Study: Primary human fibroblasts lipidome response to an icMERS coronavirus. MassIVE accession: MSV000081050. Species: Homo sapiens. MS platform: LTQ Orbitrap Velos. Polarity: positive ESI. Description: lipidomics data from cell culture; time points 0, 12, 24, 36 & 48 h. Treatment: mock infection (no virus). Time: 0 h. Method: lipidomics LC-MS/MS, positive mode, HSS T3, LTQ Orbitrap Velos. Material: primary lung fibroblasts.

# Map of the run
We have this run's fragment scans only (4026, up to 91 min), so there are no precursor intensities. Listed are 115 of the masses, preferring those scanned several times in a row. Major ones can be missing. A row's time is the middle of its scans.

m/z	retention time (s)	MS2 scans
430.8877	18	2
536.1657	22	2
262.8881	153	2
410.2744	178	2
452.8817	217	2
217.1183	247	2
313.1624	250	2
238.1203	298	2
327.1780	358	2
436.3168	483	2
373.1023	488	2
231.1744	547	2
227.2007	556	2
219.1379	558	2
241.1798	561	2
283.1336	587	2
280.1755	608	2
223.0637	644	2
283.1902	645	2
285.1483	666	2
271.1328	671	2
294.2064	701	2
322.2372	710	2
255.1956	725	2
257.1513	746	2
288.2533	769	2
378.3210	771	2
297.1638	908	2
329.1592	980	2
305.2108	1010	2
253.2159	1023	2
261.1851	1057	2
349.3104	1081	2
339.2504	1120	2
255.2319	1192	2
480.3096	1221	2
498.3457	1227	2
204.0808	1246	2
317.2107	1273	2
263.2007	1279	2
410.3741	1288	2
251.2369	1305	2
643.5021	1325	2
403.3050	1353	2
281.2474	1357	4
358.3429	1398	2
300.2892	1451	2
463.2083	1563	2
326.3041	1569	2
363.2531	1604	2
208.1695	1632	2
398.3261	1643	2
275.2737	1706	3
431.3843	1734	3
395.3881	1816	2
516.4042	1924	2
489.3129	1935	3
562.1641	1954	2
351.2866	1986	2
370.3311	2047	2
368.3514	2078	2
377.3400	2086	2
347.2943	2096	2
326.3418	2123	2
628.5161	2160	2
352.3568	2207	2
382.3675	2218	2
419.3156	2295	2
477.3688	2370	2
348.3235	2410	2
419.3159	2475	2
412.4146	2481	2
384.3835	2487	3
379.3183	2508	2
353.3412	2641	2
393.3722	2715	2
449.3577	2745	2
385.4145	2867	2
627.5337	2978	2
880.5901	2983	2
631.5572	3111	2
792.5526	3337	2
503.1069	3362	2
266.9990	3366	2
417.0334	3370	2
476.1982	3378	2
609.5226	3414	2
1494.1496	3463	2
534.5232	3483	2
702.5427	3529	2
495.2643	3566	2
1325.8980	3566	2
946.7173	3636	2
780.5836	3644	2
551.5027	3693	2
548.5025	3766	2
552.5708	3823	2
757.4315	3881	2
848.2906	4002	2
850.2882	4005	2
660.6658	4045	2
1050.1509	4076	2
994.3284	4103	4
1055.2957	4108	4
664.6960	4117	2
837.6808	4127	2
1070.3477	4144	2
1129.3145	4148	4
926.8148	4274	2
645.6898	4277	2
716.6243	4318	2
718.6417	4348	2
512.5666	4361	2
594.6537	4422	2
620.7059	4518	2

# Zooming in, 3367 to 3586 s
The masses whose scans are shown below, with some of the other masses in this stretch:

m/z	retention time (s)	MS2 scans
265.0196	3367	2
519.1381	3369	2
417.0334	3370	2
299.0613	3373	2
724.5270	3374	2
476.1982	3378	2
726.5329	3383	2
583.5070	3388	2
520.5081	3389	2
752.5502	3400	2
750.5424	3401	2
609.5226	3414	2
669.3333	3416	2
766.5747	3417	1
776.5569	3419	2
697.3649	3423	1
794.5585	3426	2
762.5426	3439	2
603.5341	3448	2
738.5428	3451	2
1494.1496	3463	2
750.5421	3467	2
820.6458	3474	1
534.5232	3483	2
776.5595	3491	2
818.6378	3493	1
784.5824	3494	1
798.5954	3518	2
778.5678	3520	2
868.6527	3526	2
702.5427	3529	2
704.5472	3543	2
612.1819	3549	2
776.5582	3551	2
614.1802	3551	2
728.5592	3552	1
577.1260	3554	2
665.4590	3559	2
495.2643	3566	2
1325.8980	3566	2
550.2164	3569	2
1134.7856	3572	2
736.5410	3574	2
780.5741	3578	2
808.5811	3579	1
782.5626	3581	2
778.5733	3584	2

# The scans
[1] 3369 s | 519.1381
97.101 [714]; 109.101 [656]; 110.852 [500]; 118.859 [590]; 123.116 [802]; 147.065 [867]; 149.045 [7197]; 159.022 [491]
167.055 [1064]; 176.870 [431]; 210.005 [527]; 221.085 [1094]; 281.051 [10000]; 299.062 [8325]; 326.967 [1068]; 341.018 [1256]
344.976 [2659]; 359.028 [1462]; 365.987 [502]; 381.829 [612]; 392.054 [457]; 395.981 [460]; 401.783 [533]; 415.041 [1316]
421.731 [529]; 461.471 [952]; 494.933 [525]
Fragments with one fitting formula: 149.045 C5H9O5+, 147.065 C6H11O4+, 123.116 C9H15+, 109.101 C8H13+, 97.101 C7H13+. Formula: undetermined. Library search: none.

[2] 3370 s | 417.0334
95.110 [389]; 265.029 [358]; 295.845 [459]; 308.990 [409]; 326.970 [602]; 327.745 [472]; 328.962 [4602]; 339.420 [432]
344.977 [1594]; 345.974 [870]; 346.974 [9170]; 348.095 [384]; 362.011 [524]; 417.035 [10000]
Reads as inorganic or metal-containing ion. (p = 0.80)

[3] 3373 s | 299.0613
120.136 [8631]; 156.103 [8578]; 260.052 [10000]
[M+Na]+ of C11H11F3N2O3; a weak lead is Flutamide, CC(C)C(=O)Nc1ccc([N+](=O)[O-])c(C(F)(F)F)c1 or something close to it.

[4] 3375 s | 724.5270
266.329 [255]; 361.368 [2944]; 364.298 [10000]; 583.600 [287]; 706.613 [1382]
Best ion formula, uncertain: C41H75NO7P+. (p = 0.51).
Peak formulas, by exact mass:
  364.298: C19H43NO3P+

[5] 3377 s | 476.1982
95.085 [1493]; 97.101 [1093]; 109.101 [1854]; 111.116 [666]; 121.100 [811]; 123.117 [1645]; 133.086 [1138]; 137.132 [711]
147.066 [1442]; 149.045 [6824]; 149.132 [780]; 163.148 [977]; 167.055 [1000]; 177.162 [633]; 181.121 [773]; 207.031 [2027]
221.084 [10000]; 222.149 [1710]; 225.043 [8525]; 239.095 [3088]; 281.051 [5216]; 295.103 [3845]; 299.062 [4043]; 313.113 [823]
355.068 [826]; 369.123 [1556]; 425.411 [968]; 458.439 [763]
Fragments with one fitting formula: 163.148 C12H19+, 149.132 C11H17+, 147.066 C7H7N4+, 137.132 C10H17+, 133.086 C6H13O3+, 123.117 C9H15+, 121.100 C9H13+, 111.116 C8H15+, 109.101 C8H13+, 97.101 C7H13+, 95.085 C7H11+. Formula: undetermined. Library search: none.

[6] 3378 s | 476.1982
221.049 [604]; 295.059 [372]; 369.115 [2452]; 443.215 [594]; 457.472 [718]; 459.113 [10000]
Reads as siloxane background ion. A better scan would help confirm this. (p = 0.93)

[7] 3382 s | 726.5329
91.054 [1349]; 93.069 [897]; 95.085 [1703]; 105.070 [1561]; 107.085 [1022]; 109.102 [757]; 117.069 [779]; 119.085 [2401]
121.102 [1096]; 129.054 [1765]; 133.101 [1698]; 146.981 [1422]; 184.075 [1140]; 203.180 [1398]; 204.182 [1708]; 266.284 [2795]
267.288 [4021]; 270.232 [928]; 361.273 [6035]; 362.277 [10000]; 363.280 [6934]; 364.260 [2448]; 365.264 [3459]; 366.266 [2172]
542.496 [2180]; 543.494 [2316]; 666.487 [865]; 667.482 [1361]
Best ion formula, uncertain: C41H75NO7P+. What was isolated is the M+2 isotope of that ion. (p = 0.61)

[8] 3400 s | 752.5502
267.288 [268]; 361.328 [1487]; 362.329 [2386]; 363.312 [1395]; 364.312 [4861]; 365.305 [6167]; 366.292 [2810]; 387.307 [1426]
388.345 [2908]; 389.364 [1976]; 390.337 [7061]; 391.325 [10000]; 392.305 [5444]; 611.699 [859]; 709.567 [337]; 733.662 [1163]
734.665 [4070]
Best ion formula, uncertain: C43H77NO7P+. What was isolated is the M+2 isotope of that ion. (p = 0.74)

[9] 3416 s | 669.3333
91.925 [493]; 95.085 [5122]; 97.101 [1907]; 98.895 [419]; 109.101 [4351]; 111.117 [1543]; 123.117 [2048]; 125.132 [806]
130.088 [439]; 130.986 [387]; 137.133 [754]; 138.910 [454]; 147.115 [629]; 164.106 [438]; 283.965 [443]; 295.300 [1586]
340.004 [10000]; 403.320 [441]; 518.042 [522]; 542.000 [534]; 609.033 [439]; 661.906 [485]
Fragments with one fitting formula: 125.132 C9H17+, 123.117 C9H15+, 111.117 C8H15+, 109.101 C8H13+, 97.101 C7H13+, 95.085 C7H11+. Formula: undetermined. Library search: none.

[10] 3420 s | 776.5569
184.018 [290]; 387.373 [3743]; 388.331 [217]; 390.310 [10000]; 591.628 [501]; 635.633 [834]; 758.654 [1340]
Ion formula C45H79NO7P+; adduct and structure open. A better scan would help confirm this.

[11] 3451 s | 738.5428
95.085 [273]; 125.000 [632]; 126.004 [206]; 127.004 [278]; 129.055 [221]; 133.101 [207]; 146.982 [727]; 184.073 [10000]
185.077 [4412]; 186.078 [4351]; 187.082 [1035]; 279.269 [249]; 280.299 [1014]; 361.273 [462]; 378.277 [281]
Ion C42H77NO7P+, likely [M+H]+ of C42H76NO7P; structure open. (p = 0.87). Class: Glycerophospholipids.
Peak formulas, by exact mass:
  361.273: C23H37O3+
  280.299: C19H38N+
  184.073: C5H15NO4P+
  125.000: C2H6O4P+

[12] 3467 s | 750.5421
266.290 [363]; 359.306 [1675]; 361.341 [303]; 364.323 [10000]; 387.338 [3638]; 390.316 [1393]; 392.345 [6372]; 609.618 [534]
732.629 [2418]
Ion formula C43H77NO7P+; adduct and structure open. A better scan would help confirm this.

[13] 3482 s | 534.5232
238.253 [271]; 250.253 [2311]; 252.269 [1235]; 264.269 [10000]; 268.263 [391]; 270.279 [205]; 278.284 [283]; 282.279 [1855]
ceramide; Cer 18:1;O2/17:0; C35H69NO3; [M+H-H2O]+. Double-bond positions are not determined.
Peak formulas, by exact mass:
  282.279: C18H36NO+
  264.269: C18H34N+
  252.269: C17H34N+
  250.253: C17H32N+

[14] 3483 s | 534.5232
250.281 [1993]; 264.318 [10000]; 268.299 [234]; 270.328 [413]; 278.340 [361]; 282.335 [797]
Ion formula C35H68NO2+; adduct and structure open. A better scan would help confirm this. Some main peaks are unassigned, so the spectrum may be mixed.

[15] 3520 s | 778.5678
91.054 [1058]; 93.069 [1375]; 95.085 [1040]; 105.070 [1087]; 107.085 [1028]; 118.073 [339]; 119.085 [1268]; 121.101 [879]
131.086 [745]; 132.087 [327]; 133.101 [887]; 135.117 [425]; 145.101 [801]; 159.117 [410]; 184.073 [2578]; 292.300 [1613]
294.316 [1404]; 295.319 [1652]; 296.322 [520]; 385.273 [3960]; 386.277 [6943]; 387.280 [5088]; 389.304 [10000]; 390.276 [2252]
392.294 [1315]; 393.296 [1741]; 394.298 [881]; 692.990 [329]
Fragments with one fitting formula: 145.101 C11H13+, 133.101 C10H13+, 131.086 C10H11+, 121.101 C9H13+, 119.085 C9H11+, 107.085 C8H11+, 105.070 C8H9+, 95.085 C7H11+, 93.069 C7H9+, 91.054 C7H7+. Formula: undetermined. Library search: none.

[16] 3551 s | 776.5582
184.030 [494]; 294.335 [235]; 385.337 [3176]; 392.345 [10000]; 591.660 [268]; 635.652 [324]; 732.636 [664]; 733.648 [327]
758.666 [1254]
Ion formula C45H79NO7P+; adduct and structure open. A better scan would help confirm this.

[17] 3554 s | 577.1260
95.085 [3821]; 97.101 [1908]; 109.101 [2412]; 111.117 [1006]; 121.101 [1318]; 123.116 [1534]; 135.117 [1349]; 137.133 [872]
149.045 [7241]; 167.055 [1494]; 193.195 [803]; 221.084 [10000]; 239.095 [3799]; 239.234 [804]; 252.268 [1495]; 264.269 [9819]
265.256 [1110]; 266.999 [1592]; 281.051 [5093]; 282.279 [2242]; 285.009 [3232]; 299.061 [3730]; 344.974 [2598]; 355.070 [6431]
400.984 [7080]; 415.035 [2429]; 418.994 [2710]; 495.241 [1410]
Fragments with one fitting formula: 137.133 C10H17+, 135.117 C10H15+, 123.116 C9H15+, 121.101 C9H13+, 111.117 C8H15+, 109.101 C8H13+, 97.101 C7H13+, 95.085 C7H11+. Formula: undetermined. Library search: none.

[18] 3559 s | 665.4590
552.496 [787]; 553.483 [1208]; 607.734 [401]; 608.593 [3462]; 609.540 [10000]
Best ion formula, uncertain: C42H64O4P+. What was isolated is the M+2 isotope of that ion.

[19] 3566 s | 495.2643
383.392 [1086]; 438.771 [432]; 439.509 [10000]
Ion formula C30H40O4P+; adduct and structure open. A better scan would help confirm this. Some main peaks are unassigned, so the spectrum may be mixed.

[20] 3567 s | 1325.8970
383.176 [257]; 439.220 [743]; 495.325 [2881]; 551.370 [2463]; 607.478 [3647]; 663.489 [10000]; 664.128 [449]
Best ion formula, uncertain: C84H127O8P2+. Another ion of the same compound would help confirm this. Some main peaks are unassigned, so the spectrum may be mixed.

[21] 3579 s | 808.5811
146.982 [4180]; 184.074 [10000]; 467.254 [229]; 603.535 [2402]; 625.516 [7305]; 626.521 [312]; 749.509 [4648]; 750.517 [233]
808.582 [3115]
Formula only (level 4): C44H84NO8P, [M+Na]+.
Peak formulas, by exact mass:
  808.582: precursor
  749.509: C41H75NaO8P+ (C3H9N lost)
  603.535: C39H71O4+
  146.982: C2H5NaO4P+

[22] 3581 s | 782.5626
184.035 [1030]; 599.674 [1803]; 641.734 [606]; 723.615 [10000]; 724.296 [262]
Ion formula C42H82NNaO8P+; adduct and structure open. A better scan would help confirm this. Some main peaks are unassigned, so the spectrum may be mixed.

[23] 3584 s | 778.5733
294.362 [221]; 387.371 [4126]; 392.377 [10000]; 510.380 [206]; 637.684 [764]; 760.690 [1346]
Ion formula C45H81NO7P+; adduct and structure open. A better scan would help confirm this. Some main peaks are unassigned, so the spectrum may be mixed.

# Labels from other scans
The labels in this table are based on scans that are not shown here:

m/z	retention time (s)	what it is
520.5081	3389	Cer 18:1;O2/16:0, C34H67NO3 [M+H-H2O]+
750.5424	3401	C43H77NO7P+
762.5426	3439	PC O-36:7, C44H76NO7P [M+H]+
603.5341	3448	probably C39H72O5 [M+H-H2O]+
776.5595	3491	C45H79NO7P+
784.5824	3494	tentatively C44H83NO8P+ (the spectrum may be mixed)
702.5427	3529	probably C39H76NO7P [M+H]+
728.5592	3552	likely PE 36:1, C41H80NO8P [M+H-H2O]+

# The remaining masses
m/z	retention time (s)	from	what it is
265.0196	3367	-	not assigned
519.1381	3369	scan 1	not assigned
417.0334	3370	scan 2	probably an inorganic or metal-containing ion
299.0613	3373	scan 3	tentatively Flutamide or an isomer, C11H11F3N2O3 [M+Na]+
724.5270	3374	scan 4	tentatively C41H75NO7P+
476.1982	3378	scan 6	probably a siloxane background ion
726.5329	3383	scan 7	perhaps an isotope peak of C41H75NO7P+
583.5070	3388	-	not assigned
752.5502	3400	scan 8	perhaps an isotope peak of C43H77NO7P+
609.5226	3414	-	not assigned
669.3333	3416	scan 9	not assigned
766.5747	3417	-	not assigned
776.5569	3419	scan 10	probably C45H79NO7P+
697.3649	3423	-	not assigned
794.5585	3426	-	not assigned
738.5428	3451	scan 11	probably C42H76NO7P [M+H]+
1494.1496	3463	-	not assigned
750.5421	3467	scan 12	probably C43H77NO7P+
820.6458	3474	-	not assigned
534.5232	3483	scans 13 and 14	Cer 18:1;O2/17:0, C35H69NO3 [M+H-H2O]+
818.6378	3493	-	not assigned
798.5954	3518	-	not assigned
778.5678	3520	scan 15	not assigned
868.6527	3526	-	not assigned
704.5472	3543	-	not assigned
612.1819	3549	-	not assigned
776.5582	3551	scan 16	probably C45H79NO7P+
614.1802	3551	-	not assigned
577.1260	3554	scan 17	not assigned
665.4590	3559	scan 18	perhaps an isotope peak of C42H64O4P+
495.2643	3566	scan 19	probably C30H40O4P+ (the spectrum may be mixed)
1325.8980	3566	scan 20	tentatively C84H127O8P2+ (the spectrum may be mixed)
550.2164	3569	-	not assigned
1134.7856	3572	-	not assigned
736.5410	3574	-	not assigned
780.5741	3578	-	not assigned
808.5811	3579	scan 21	probably C44H84NO8P [M+Na]+
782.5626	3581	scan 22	probably C42H82NNaO8P+ (the spectrum may be mixed)
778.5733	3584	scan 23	probably C45H81NO7P+ (the spectrum may be mixed)